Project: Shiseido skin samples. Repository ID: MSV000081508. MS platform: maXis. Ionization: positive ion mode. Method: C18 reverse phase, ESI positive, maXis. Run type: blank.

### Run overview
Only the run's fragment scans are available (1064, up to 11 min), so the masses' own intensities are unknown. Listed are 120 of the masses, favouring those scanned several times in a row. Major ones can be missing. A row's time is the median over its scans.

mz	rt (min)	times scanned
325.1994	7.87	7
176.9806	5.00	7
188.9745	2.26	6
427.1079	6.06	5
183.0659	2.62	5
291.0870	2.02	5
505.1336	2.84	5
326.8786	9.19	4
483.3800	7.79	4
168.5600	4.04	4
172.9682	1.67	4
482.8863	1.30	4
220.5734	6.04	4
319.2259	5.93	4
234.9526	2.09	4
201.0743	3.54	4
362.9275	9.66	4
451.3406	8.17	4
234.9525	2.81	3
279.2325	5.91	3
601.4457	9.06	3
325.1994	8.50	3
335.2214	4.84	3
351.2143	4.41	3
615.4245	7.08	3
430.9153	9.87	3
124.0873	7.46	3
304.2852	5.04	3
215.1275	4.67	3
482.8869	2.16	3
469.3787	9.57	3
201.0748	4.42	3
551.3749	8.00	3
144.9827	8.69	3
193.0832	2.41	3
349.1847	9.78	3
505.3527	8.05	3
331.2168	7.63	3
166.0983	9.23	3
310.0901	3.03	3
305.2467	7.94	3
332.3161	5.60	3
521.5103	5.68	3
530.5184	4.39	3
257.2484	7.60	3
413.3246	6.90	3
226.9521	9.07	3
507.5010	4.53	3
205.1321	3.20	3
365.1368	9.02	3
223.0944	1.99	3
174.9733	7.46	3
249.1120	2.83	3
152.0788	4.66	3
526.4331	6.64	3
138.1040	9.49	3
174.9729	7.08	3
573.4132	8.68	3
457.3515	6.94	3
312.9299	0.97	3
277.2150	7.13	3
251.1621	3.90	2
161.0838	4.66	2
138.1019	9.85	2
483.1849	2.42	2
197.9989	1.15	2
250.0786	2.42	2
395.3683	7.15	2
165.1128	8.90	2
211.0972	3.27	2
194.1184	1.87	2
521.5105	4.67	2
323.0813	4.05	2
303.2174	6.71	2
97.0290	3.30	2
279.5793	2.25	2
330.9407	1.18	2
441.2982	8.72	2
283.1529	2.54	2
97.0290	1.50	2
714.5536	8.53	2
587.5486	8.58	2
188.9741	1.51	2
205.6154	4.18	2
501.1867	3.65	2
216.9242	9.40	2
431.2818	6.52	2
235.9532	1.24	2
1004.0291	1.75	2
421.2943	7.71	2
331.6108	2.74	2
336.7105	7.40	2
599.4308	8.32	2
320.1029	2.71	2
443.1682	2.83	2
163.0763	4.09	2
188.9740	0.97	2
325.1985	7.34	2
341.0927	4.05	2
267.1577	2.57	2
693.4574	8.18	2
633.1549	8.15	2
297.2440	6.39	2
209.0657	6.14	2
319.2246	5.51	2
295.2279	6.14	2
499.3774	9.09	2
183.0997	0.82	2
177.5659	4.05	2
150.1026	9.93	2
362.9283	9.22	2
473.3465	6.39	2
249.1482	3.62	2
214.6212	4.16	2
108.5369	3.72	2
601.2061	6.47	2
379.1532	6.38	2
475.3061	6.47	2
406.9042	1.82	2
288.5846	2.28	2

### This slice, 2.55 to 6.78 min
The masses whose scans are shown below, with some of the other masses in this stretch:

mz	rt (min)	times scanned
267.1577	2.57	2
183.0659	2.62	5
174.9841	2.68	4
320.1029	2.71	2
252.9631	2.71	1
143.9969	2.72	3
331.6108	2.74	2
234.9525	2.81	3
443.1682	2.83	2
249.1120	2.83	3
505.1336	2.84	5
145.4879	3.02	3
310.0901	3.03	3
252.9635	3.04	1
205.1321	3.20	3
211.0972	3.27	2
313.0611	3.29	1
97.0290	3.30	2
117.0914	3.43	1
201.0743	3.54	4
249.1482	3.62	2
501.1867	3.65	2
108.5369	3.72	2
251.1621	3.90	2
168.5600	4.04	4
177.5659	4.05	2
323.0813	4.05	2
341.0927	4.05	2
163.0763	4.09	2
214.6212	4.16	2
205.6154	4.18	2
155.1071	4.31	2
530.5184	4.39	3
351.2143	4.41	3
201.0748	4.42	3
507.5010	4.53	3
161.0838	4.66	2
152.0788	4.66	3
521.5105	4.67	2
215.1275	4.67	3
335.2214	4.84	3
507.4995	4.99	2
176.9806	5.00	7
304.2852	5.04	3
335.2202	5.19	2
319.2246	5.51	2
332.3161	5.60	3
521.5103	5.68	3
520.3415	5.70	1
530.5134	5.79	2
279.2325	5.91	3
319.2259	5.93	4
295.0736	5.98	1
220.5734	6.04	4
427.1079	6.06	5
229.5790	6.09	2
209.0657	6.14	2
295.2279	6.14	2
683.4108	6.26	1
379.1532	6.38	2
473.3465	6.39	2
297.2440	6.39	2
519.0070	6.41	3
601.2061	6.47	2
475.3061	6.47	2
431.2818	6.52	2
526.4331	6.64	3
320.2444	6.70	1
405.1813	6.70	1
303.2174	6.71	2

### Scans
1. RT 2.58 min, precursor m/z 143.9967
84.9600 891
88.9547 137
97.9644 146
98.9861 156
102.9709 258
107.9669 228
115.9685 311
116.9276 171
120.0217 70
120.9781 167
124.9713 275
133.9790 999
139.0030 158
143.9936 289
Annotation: Likely inorganic or metal-containing ion.

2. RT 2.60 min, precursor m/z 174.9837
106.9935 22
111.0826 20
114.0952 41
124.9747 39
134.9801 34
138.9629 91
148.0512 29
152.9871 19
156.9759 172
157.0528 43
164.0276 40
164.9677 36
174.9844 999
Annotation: Likely inorganic or metal-containing ion. A better scan would help confirm this.

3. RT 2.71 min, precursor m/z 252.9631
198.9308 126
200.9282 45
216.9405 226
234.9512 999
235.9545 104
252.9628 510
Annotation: Likely inorganic or metal-containing ion.

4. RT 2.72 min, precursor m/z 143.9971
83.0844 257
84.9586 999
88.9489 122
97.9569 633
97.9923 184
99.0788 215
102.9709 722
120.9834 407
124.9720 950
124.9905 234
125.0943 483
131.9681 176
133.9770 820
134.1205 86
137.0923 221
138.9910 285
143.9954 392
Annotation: Likely inorganic or metal-containing ion.

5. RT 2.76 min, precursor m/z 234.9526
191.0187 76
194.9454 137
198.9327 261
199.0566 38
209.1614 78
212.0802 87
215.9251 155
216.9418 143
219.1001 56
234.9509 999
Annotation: Losses from the precursor: H2O to 216.9418, 2 H2O to 198.9327.

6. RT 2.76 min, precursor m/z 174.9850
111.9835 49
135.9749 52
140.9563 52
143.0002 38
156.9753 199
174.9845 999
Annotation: Likely inorganic or metal-containing ion. A better scan would help confirm this.

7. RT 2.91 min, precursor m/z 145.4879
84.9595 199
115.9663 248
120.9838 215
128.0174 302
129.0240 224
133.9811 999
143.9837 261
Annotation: Likely inorganic or metal-containing ion. A better scan would help confirm this.

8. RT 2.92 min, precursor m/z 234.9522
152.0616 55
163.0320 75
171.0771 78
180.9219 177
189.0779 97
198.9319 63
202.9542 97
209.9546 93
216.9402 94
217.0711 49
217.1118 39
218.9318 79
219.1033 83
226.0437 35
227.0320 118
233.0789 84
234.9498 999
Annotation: Losses from the precursor: H2O to 216.9402, 2 H2O to 198.9319, 3 H2O to 180.9219.

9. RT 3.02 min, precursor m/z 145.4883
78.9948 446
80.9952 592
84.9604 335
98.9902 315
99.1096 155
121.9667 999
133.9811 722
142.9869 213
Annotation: Likely inorganic or metal-containing ion. A better scan would help confirm this.

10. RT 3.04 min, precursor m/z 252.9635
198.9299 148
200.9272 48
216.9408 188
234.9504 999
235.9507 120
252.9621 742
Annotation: Likely inorganic or metal-containing ion.

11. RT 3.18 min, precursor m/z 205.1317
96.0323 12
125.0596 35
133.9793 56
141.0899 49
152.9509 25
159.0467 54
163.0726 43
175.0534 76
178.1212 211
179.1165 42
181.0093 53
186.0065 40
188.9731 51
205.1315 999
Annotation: Composition C10H18N2NaO+; not identified further. A better scan would help confirm this.

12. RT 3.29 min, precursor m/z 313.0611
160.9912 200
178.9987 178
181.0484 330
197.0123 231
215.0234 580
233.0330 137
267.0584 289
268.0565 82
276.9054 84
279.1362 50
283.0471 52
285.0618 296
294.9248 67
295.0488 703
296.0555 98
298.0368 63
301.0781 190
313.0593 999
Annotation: Losses from the precursor: H2O to 295.0488. Ranked ion formulas (unconfirmed): C13H14ClN2O5+ 0.08.

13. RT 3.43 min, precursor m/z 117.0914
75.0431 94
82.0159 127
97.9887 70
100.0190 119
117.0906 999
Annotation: Ion C6H13O2+, likely [M+H]+ of C6H12O2; structure open.

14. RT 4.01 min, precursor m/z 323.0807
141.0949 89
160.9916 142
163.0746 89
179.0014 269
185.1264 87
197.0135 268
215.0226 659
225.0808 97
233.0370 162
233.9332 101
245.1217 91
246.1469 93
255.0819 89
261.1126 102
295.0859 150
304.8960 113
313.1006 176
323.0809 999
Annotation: Losses from the precursor: CO to 295.0859. Ranked ion formulas (unconfirmed): C13H15N4O4S+ 0.15.

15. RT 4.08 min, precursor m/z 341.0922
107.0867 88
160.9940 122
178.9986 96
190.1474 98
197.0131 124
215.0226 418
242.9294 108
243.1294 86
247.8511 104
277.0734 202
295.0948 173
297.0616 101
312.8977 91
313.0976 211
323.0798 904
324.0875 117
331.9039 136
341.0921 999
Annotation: Losses from the precursor: H2O to 323.0798, CO to 313.0976, CH2O2 + H2O to 277.0734.

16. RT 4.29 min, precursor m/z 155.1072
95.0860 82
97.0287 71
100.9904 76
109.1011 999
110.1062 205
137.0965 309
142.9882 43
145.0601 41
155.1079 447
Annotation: Ion C9H15O2+, likely [M+H]+ of C9H14O2; structure open.
Candidates for C9H14O2 [M+H]+, with the chance of each: 2-nonen-4-olide, CCCCCC1C=CC(=O)O1: 0.43; 2-butan-2-yl-2,3-dihydropyran-6-one, CCC(C)C1CC=CC(=O)O1: 0.05; 2-butyl-3-methyl-2H-furan-5-one, CCCCC1OC(=O)C=C1C: 0.03; other: 0.49
Fragment ions: 95.0860 C7H11+ loss of C2H4O2; 97.0287 C5H5O2+ loss of C4H10; 109.1011 C8H13+ loss of CH2O2; 137.0965 C9H13O+ loss of H2O; 155.1079 precursor

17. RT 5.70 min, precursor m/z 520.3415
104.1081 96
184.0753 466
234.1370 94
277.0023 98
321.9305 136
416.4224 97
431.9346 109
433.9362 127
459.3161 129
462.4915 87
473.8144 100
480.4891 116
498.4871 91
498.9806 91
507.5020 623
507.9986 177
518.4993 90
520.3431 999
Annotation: lysophosphatidylcholine; LPC 18:2; C26H50NO7P; [M+H]+. Double-bond position and branching are not determined.
Fragment ions: 104.1081 C5H14NO+; 520.3431 precursor

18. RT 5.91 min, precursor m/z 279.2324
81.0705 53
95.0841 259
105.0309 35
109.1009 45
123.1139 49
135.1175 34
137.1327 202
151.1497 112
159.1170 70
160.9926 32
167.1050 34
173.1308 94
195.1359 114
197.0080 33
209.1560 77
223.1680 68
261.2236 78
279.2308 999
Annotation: Composition C18H31O2+; not identified further.
Fragment ions: 81.0705 C6H9+; 95.0841 C7H11+; 109.1009 C8H13+; 135.1175 C10H15+; 137.1327 C10H17+; 151.1497 C11H19+; 167.1050 C10H15O2+; 195.1359 C12H19O2+ loss of C6H12; 209.1560 C13H21O2+ loss of C5H10; 223.1680 C14H23O2+ loss of C4H8; 261.2236 C18H29O+ loss of H2O; 279.2308 precursor

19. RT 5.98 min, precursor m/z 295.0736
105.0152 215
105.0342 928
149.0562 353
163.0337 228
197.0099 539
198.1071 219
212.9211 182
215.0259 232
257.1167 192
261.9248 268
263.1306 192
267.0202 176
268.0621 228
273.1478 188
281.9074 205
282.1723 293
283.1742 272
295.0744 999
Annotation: Losses from the precursor: HCN to 268.0621, C5H8O4 to 163.0337.

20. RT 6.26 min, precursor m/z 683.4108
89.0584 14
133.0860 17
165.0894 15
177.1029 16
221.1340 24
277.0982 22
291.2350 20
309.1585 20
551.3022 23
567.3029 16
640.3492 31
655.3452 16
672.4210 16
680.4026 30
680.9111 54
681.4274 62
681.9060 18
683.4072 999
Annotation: Unassigned.

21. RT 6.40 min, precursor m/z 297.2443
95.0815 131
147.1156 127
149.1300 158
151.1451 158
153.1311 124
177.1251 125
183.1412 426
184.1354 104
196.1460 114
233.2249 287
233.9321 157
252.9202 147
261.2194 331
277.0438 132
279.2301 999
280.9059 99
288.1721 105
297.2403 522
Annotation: Ion C18H33O3+, likely [M+H]+ of C18H32O3; structure open.
Fragment ions: 147.1156 C11H15+; 233.2249 C17H29+ loss of CH2O2 + H2O; 261.2194 C18H29O+ loss of 2 H2O; 279.2301 C18H31O2+ loss of H2O; 297.2403 precursor

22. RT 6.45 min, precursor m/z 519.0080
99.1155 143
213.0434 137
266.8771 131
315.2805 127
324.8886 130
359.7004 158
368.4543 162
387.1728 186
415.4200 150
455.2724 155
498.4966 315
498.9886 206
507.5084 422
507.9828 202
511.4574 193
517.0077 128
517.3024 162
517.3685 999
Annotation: Not annotated.

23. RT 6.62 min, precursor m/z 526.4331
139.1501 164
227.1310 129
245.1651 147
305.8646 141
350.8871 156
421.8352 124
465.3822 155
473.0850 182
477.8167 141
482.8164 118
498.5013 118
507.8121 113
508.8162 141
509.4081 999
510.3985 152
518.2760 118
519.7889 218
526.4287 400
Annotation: Losses from the precursor: NH3 to 509.4081. Ranked ion formulas (unconfirmed): C33H56N3O2+ 0.20.

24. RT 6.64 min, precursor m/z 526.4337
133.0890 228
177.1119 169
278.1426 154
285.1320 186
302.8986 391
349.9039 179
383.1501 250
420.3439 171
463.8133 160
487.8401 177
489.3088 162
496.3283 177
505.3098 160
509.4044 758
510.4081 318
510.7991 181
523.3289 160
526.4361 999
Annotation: Losses from the precursor: NH3 to 509.4044.

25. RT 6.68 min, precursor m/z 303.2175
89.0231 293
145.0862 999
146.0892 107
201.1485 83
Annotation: [M+H]+ of C16H30O5, probably dibutyl 2-butoxybutanedioate, CCCCOC(=O)CC(OCCCC)C(=O)OCCCC.
Candidates for C16H30O5 [M+H]+, with the chance of each: dibutyl 2-butoxybutanedioate, CCCCOC(=O)CC(OCCCC)C(=O)OCCCC: 0.71; bis(2-methylpropyl) 2-(2-methylpropoxy)butanedioate, CC(C)COC(=O)CC(OCC(C)C)C(=O)OCC(C)C: 0.03; other: 0.26
Fragment ions: 89.0231 C3H5O3+; 145.0862 C7H13O3+; 201.1485 C11H21O3+

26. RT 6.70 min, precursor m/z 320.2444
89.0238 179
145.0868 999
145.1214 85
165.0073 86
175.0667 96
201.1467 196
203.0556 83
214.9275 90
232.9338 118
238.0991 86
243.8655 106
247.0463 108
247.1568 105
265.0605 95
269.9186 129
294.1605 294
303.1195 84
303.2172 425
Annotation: Comes out with scan 25, and together they fit one molecule, C16H30O5, as [M+H]+ there and [M+NH4]+ here. That would make the ion C16H34NO5+.
Fragment ions: 89.0238 C3H5O3+; 145.0868 C7H13O3+; 145.1214 C8H17O2+; 201.1467 C11H21O3+; 247.1568 C12H23O5+ loss of C4H11N; 303.2172 C16H31O5+ loss of NH3

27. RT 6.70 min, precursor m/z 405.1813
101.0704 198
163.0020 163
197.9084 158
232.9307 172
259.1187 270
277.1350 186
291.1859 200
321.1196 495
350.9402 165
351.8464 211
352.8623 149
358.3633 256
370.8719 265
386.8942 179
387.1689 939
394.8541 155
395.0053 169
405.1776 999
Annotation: Losses from the precursor: H2O to 387.1689.

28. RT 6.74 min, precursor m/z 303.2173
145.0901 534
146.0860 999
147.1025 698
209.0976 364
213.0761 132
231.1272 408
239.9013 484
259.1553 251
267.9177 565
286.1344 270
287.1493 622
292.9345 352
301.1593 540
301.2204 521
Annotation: Composition C16H31O5+; not identified further. A better scan would help confirm this. Some main peaks are unassigned, so the spectrum may be mixed.

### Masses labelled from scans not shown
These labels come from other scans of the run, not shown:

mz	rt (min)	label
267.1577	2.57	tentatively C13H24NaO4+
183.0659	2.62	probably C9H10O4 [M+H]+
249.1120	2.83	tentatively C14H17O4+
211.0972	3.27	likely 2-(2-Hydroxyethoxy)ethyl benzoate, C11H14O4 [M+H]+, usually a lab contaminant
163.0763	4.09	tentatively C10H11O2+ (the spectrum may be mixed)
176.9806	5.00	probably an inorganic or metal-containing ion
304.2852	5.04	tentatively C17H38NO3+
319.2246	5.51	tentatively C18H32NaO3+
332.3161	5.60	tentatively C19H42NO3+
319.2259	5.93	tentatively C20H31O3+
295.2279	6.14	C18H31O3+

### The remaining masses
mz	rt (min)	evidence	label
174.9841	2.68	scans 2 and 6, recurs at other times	probably an inorganic or metal-containing ion (perhaps background, or a peak's tail)
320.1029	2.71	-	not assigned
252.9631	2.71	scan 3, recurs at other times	probably an inorganic or metal-containing ion (perhaps background, or a peak's tail)
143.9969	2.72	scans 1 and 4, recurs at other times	probably an inorganic or metal-containing ion (perhaps background, or a peak's tail)
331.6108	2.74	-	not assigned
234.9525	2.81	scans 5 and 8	not assigned
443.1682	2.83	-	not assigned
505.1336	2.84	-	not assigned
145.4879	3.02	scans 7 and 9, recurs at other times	probably an inorganic or metal-containing ion (perhaps background, or a peak's tail)
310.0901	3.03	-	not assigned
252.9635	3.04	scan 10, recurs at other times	probably an inorganic or metal-containing ion (perhaps background, or a peak's tail)
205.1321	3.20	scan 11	probably C10H18N2NaO+
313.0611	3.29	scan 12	not assigned
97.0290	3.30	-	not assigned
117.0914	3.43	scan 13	probably C6H12O2 [M+H]+
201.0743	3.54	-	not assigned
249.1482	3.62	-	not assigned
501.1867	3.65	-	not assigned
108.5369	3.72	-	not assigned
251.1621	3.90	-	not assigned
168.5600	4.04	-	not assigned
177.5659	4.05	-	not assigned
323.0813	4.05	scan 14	not assigned
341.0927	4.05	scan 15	not assigned
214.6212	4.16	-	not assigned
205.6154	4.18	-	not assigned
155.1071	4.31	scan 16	probably C9H14O2 [M+H]+
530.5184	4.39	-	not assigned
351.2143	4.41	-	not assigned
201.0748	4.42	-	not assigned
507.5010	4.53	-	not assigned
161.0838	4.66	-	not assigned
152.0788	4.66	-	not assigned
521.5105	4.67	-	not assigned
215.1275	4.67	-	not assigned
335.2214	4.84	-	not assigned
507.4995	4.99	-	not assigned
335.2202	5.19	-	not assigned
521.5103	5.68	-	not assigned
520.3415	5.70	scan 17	LPC 18:2, C26H50NO7P [M+H]+
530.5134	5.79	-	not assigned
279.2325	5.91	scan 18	C18H31O2+
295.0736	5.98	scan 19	not assigned
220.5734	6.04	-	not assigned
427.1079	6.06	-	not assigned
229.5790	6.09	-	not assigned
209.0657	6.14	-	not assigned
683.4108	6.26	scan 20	not assigned
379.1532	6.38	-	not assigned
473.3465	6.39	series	probably an ethoxylated polymer, in a series with steps of C2H4O
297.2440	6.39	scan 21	probably C18H32O3 [M+H]+
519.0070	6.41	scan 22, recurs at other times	not assigned (perhaps background, or a peak's tail)
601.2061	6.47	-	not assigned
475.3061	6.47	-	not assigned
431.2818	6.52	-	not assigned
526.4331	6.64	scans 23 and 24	not assigned
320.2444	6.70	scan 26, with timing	probably [M+NH4]+ of the molecule that gives 303.2174 (likely dibutyl 2-butoxybutanedioate), usually a lab contaminant
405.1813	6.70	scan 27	not assigned
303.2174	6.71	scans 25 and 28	likely dibutyl 2-butoxybutanedioate, C16H30O5 [M+H]+, usually a lab contaminant

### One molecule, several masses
- At 6.71 min, 2 masses probably come from one molecule, likely dibutyl 2-butoxybutanedioate (C16H30O5), usually a lab contaminant: 303.2174 [M+H]+ and 320.2444 [M+NH4]+.